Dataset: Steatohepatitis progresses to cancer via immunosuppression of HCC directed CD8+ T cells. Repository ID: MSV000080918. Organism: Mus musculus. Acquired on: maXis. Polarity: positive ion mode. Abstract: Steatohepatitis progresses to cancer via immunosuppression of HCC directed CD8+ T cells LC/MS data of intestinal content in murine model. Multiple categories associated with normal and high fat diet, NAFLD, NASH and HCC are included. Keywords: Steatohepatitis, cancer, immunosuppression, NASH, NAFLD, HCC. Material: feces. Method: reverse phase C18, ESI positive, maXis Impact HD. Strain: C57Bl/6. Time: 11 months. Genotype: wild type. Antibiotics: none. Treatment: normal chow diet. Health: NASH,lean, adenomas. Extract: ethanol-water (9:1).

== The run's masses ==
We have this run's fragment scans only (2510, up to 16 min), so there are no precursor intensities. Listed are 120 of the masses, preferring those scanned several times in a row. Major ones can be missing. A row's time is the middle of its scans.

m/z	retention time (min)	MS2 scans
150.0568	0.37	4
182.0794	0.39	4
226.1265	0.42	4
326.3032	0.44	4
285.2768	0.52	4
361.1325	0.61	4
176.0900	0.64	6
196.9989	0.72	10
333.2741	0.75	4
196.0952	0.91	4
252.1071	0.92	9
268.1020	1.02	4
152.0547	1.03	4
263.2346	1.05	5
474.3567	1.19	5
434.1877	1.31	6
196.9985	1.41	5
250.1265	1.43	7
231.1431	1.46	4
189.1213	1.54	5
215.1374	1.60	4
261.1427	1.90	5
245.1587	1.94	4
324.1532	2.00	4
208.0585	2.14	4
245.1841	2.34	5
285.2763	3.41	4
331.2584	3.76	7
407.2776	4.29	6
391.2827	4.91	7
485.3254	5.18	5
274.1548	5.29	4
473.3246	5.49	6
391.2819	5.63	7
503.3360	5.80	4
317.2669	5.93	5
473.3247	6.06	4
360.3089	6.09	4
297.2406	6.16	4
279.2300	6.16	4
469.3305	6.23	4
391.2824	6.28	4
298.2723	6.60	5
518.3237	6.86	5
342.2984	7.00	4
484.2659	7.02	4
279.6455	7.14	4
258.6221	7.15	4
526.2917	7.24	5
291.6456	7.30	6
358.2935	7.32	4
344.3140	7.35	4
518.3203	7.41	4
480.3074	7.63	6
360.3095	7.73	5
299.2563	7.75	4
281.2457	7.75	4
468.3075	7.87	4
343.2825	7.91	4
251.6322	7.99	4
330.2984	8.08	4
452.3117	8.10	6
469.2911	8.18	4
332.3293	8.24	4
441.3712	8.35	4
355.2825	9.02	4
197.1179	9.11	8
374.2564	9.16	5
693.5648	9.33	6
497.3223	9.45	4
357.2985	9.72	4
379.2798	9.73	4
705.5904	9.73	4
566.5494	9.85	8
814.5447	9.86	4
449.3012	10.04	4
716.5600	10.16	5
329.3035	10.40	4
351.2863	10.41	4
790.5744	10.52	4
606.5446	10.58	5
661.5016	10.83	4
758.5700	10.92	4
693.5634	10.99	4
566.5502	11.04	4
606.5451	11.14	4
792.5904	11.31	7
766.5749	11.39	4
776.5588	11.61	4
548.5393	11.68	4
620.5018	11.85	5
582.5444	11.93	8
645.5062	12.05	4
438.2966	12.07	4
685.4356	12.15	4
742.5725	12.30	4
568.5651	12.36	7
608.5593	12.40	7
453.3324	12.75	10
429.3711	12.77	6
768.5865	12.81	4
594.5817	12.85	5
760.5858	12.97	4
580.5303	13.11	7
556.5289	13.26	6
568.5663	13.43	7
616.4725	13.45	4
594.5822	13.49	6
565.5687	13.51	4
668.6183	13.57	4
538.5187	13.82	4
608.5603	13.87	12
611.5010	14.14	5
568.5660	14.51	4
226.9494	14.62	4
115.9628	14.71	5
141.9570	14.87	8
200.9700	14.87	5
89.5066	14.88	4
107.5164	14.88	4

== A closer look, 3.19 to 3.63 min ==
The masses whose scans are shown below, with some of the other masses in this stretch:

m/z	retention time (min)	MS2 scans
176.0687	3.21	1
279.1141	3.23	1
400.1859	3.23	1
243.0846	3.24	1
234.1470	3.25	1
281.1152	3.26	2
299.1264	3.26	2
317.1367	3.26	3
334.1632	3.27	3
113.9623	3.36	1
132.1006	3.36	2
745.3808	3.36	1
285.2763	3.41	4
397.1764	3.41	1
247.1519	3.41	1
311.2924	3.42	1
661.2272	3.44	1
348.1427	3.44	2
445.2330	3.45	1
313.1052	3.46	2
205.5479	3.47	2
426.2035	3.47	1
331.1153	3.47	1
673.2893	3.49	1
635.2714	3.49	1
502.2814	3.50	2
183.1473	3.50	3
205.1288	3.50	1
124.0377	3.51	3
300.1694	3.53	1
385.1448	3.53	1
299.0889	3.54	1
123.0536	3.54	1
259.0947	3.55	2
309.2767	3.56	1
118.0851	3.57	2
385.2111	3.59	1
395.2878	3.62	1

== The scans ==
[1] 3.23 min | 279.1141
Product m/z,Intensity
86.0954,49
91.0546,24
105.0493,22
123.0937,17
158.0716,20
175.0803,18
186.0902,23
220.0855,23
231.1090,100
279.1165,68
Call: Precursor loses CH4S to 231.1090. Fragments with one fitting formula: 86.0954 C5H12N+. Often a marker: 86.0954 (leucine or isoleucine immonium); isomers are possible. Candidate ion formulas, none certain: C14H19N2O2S+ 0.16. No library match.

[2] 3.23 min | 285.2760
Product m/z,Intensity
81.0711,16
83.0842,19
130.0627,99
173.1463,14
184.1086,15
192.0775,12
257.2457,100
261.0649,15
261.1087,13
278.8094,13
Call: Precursor loses C2H4 to 257.2457. Fragments with one fitting formula: 83.0842 C6H11+. No formula scored well. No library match.

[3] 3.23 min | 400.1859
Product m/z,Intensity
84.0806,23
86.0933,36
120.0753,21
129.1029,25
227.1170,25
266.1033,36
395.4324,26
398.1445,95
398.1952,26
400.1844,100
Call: Fragments with one fitting formula: 84.0806 C5H10N+. Often a marker: 84.0806 (lysine or pipecolate immonium); isomers are possible. No formula scored well. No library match.

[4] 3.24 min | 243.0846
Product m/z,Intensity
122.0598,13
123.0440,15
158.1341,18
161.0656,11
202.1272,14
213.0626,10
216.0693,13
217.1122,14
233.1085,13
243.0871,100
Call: Composition C12H11N4O2+; not identified further. A better scan would help confirm this.

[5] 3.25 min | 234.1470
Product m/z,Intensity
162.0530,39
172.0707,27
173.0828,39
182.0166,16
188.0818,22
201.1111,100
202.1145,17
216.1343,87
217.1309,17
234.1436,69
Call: Precursor loses H2O to 216.1343. Candidate ion formulas, none certain: C14H20NO2+ 0.92. Top candidate: [M+H]+ of C14H19NO2. If C14H20NO2+: fragment formulas: 216.1343 C14H18NO+, 162.0530 C9H8NO2+. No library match.

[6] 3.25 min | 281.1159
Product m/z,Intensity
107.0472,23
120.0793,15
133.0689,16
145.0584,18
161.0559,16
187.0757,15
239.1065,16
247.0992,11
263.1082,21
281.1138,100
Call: Precursor loses C2H2O to 239.1065. Fragments with one fitting formula: 145.0584 C5H9N2O3+. No formula scored well. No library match.

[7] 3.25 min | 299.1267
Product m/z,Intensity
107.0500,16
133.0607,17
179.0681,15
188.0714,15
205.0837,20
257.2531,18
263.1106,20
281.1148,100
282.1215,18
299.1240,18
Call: Composition C18H19O4+; not identified further.

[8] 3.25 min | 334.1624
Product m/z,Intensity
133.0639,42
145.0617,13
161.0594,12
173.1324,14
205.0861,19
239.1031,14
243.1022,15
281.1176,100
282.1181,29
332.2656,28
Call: Best ion formula, uncertain: C18H24NO5+.
Annotated peaks: 133.0639 C9H9O+; 161.0594 C10H9O2+; 173.1324 C13H17+; 239.1031 C16H15O2+; 281.1176 C18H17O3+ loss of 2 H2O + NH3

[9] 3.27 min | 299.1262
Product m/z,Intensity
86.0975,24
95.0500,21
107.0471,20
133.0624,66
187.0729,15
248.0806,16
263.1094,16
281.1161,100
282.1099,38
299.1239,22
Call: Precursor loses H2O to 281.1161. Fragments with one fitting formula: 95.0500 C6H7O+. No formula scored well. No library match.

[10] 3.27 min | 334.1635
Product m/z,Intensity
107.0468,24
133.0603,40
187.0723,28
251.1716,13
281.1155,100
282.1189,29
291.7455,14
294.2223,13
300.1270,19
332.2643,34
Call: Best ion formula, uncertain: C18H24NO5+.

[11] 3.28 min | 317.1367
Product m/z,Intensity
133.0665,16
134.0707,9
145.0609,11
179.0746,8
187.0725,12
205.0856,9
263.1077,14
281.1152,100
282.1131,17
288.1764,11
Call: Ion C18H21O5+, likely [M+H]+ of C18H20O5; structure open.
Annotated peaks: 187.0725 C12H11O2+; 205.0856 C12H13O3+; 281.1152 C18H17O3+ loss of 2 H2O

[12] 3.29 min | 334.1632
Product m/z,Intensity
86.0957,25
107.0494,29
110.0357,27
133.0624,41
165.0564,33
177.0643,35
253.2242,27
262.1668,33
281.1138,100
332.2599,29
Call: Comes out with scan 11, and together they fit one molecule, C18H20O5, as [M+H]+ there and [M+NH4]+ here. The ion is then C18H24NO5+.

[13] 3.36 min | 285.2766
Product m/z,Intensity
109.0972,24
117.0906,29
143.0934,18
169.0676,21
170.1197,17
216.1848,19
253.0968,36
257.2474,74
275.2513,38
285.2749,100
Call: No formula scored well. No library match.

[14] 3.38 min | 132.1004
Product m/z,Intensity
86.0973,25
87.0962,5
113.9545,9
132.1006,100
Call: Ion C6H14NO2+, likely [M+H]+ of C6H13NO2; structure open.
Annotated peaks: 86.0973 C5H12N+ loss of CH2O2; 132.1006 precursor

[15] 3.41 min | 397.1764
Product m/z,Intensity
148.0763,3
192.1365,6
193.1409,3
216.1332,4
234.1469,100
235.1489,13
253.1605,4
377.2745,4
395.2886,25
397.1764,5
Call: Best ion formula, uncertain: C19H29N2O5S+. Class: Carboxylic acids and derivatives.
Annotated peaks: 192.1365 C12H18NO+; 234.1469 C14H20NO2+; 397.1764 precursor

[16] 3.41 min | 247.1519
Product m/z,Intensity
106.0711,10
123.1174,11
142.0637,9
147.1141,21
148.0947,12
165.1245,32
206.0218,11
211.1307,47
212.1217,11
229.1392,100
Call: Best ion formula, uncertain: C12H23O5+. A better scan would help confirm this.
Annotated peaks: 123.1174 C9H15+; 147.1141 C11H15+; 165.1245 C11H17O+; 211.1307 C12H19O3+ loss of 2 H2O; 229.1392 C12H21O4+ loss of H2O

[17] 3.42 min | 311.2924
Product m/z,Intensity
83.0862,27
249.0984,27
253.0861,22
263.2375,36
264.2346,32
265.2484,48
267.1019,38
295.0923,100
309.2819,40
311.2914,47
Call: Best ion formula, uncertain: C20H39O2+. Some main peaks are unassigned, so the spectrum may be mixed.

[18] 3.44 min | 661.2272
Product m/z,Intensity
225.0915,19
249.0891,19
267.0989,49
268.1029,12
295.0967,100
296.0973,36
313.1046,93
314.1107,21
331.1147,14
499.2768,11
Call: Best ion formula, uncertain: C36H37O12+. This ion alone may not settle the call.
Annotated peaks: 249.0891 C17H13O2+; 267.0989 C17H15O3+; 295.0967 C18H15O4+; 313.1046 C18H17O5+; 331.1147 C18H19O6+

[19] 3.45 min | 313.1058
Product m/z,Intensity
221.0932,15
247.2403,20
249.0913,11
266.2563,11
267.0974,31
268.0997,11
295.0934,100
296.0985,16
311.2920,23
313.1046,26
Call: Ion C18H17O5+, likely [M+H]+ of C18H16O5; structure open.
Annotated peaks: 221.0932 C16H13O+ loss of C2H4O4; 249.0913 C17H13O2+ loss of CH2O2 + H2O; 267.0974 C17H15O3+ loss of CH2O2; 295.0934 C18H15O4+ loss of H2O; 313.1046 precursor

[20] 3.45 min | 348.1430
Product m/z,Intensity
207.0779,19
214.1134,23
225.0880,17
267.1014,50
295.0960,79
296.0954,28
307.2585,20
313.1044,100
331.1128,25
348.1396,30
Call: Best ion formula, uncertain: C18H22NO6+.
Annotated peaks: 207.0779 C15H11O+; 225.0880 C15H13O2+; 267.1014 C17H15O3+; 295.0960 C18H15O4+ loss of 2 H2O + NH3; 313.1044 C18H17O5+ loss of H2O + NH3; 331.1128 C18H19O6+ loss of NH3; 348.1396 precursor

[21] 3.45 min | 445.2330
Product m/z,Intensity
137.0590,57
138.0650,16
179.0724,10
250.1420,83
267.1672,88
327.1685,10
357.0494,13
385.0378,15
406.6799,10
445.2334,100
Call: Tentatively JBIR-94, COc1cc(CCC(=O)NCCCCNC(=O)CCc2ccc(O)c(OC)c2)ccc1O (C24H32N2O6, [M+H]+). Class: Phenols. A better scan would help confirm this.
Ranked candidates for C24H32N2O6 [M+H]+: 55% JBIR-94, COc1cc(CCC(=O)NCCCCNC(=O)CCc2ccc(O)c(OC)c2)ccc1O; 3% COc1ccc(CCC(=O)NCCCCNC(=O)CCc2ccc(OC)c(O)c2)cc1O (in silico); 42% none of these
Annotated peaks: 137.0590 C8H9O2+; 250.1420 C14H20NO3+; 267.1672 C14H23N2O3+; 327.1685 C19H23N2O3+; 445.2334 precursor

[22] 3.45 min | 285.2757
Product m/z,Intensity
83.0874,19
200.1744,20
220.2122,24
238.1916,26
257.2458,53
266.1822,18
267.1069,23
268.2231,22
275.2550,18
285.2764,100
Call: Best ion formula, uncertain: C18H37O2+. A better scan would help confirm this. Some main peaks are unassigned, so the spectrum may be mixed.

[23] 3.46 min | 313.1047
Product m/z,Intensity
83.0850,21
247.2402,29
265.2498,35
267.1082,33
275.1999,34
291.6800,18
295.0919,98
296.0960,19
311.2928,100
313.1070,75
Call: Precursor loses H2O to 295.0919. Fragments with one fitting formula: 83.0850 C6H11+. No formula scored well. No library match.

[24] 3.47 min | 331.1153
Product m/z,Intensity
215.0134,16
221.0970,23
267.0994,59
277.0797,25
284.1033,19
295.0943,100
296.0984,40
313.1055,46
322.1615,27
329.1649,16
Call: Best ion formula, uncertain: C18H19O6+.

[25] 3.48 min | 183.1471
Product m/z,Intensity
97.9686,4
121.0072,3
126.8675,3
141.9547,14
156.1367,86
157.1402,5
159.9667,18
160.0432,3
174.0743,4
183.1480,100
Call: Ion C10H19N2O+, likely [M+H]+ of C10H18N2O; structure open. A better scan would help confirm this.
Annotated peaks: 156.1367 C9H18NO+ loss of HCN; 183.1480 precursor

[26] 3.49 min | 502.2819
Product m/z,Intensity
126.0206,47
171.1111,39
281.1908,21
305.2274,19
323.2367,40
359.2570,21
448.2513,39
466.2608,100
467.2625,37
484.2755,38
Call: Best ion formula, uncertain: C25H44NO7S+.
Ranked candidates for C25H43NO7S [M+H]+: 8% CC(CC(=O)NCCS(=O)(=O)O)C1CCC2C3C(O)CC4CC(O)CCC4(C)C3CC(O)C12C; 6% CC12CCC(O)CC1CC(O)C1C2CC(O)C2(C)C(CCCC(=O)NCCS(=O)(=O)O)CCC12; 86% none of these
Annotated peaks: 126.0206 C2H8NO3S+; 448.2513 C25H38NO4S+ loss of 3 H2O; 466.2608 C25H40NO5S+ loss of 2 H2O

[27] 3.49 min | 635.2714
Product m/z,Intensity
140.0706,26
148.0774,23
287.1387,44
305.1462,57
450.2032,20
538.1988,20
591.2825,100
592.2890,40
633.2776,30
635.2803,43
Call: Best ion formula, uncertain: C33H39N4O9+. A better scan would help confirm this.
Annotated peaks: 140.0706 C7H10NO2+; 305.1462 C16H21N2O4+; 538.1988 C29H32NO9+ loss of C4H7N3

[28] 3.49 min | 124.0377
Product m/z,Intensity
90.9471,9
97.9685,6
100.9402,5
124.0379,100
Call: Composition C6H6NO2+; not identified further. A better scan would help confirm this.

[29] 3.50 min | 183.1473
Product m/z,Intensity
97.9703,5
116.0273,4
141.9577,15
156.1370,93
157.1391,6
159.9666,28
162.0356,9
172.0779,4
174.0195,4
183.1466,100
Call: Ion C10H19N2O+, likely [M+H]+ of C10H18N2O; structure open. A better scan would help confirm this.
Annotated peaks: 156.1370 C9H18NO+ loss of HCN; 183.1466 precursor

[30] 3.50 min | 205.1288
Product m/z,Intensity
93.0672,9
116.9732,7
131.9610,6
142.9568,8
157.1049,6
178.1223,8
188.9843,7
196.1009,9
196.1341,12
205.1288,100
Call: Comes out with scan 25, and the two masses fit one molecule, C10H18N2O, as [M+H]+ there and [M+Na]+ here. The ion is then C10H18N2NaO+.

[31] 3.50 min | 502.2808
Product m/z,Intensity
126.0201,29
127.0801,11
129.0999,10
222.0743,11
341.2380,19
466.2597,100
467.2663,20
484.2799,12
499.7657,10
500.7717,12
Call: Best ion formula, uncertain: C25H44NO7S+. A better scan would help confirm this.
Ranked candidates for C25H43NO7S [M+H]+: 16% CC(CC(=O)NCCS(=O)(=O)O)C1CCC2C3C(O)CC4CC(O)CCC4(C)C3CC(O)C12C; 5% CC12CCC(O)CC1CC(O)C1C2CC(O)C2(C)C(CCCC(=O)NCCS(=O)(=O)O)CCC12; 79% none of these
Annotated peaks: 126.0201 C2H8NO3S+; 222.0743 C11H12NO4+; 466.2597 C25H40NO5S+ loss of 2 H2O

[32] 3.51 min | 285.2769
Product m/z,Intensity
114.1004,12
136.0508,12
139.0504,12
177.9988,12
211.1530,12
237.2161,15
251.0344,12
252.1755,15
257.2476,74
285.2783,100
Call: Best ion formula, uncertain: C18H37O2+.

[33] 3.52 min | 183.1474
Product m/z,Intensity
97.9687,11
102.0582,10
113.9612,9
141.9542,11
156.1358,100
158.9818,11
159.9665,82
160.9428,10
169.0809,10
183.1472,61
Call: Composition C10H19N2O+; not identified further. A better scan would help confirm this.

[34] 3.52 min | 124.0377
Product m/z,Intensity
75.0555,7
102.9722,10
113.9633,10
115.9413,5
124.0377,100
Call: Composition C6H6NO2+; not identified further. A better scan would help confirm this.

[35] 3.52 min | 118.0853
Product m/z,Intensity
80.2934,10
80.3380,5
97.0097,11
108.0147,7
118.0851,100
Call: Best ion formula, uncertain: C5H12NO2+. A better scan would help confirm this.

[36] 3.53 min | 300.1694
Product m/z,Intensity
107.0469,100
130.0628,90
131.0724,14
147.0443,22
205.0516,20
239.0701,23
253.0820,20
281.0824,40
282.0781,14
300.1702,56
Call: Ion C17H22N3O2+, likely [M+H]+ of C17H21N3O2; structure open.
Annotated peaks: 130.0628 C9H8N+; 147.0443 C9H7O2+; 300.1702 precursor

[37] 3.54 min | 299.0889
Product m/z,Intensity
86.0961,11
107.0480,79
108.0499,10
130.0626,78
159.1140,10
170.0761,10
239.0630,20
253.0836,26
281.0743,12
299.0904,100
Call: Precursor loses CH2O2 to 253.0836. Fragments with one fitting formula: 86.0961 C5H12N+. No formula scored well. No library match.

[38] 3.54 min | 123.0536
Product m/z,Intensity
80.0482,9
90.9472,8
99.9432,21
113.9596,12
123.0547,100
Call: Best ion formula, uncertain: C6H7N2O+. A better scan would help confirm this.

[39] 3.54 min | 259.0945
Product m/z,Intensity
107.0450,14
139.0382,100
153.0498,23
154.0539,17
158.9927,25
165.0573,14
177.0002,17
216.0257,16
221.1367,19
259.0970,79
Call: Best ion formula, uncertain: C15H15O4+. A better scan would help confirm this.

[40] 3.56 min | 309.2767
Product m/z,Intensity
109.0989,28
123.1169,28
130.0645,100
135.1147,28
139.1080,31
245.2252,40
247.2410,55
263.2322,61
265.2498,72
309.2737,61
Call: Best ion formula, uncertain: C20H37O2+.

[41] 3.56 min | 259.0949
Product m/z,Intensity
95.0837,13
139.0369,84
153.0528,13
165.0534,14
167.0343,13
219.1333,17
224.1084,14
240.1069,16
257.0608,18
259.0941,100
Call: Best ion formula, uncertain: C15H15O4+.

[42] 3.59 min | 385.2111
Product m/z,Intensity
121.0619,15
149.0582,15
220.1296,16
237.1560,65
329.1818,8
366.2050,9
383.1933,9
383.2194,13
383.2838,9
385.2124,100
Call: Best ion formula, uncertain: C22H29N2O4+.
Annotated peaks: 149.0582 C9H9O2+; 220.1296 C13H18NO2+; 237.1560 C13H21N2O2+; 329.1818 C19H25N2O3+ loss of C3H4O; 385.2124 precursor

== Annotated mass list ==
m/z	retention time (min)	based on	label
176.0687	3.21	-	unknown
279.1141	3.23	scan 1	unknown
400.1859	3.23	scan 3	unknown
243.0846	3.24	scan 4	probably C12H11N4O2+
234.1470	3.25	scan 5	unknown
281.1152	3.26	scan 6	unknown
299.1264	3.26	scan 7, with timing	probably [M+H-H2O]+ of the molecule that gives 317.1367 (C18H20O5)
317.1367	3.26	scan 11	probably C18H20O5 [M+H]+
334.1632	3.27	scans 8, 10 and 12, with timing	probably [M+NH4]+ of the molecule that gives 317.1367 (C18H20O5)
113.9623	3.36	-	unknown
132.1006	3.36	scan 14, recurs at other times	probably C6H13NO2 [M+H]+ (perhaps background, or a peak's tail)
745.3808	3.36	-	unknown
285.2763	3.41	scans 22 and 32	tentatively C18H37O2+ (the spectrum may be mixed)
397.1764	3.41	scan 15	tentatively C19H29N2O5S+
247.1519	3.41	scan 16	tentatively C12H23O5+
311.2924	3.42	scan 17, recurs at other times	tentatively C20H39O2+ (the spectrum may be mixed) (perhaps background, or a peak's tail)
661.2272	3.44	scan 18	tentatively C36H37O12+
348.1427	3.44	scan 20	tentatively C18H22NO6+
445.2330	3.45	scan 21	tentatively JBIR-94, C24H32N2O6 [M+H]+
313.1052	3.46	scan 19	probably C18H16O5 [M+H]+
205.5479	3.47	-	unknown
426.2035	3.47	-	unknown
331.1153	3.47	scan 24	tentatively C18H19O6+
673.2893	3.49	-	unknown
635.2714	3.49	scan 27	tentatively C33H39N4O9+
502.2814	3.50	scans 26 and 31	tentatively C25H44NO7S+
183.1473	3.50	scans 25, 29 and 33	probably C10H18N2O [M+H]+
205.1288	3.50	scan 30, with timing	probably [M+Na]+ of the molecule that gives 183.1473 (C10H18N2O)
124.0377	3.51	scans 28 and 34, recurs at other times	probably C6H6NO2+ (perhaps background, or a peak's tail)
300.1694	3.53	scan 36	probably C17H21N3O2 [M+H]+
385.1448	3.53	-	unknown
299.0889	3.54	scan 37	unknown
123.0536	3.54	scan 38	tentatively C6H7N2O+
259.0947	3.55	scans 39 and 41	tentatively C15H15O4+
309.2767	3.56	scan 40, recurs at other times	tentatively C20H37O2+ (perhaps background, or a peak's tail)
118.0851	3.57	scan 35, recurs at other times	tentatively C5H12NO2+ (perhaps background, or a peak's tail)
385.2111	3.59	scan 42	tentatively C22H29N2O4+
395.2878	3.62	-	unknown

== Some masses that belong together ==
- At 3.26 min, 3 masses probably come from one molecule, C18H20O5: 317.1367 [M+H]+, 334.1632 [M+NH4]+ and 299.1264 [M+H-H2O]+.
- At 3.50 min, 2 masses probably come from one molecule, C10H18N2O: 183.1473 [M+H]+ and 205.1288 [M+Na]+.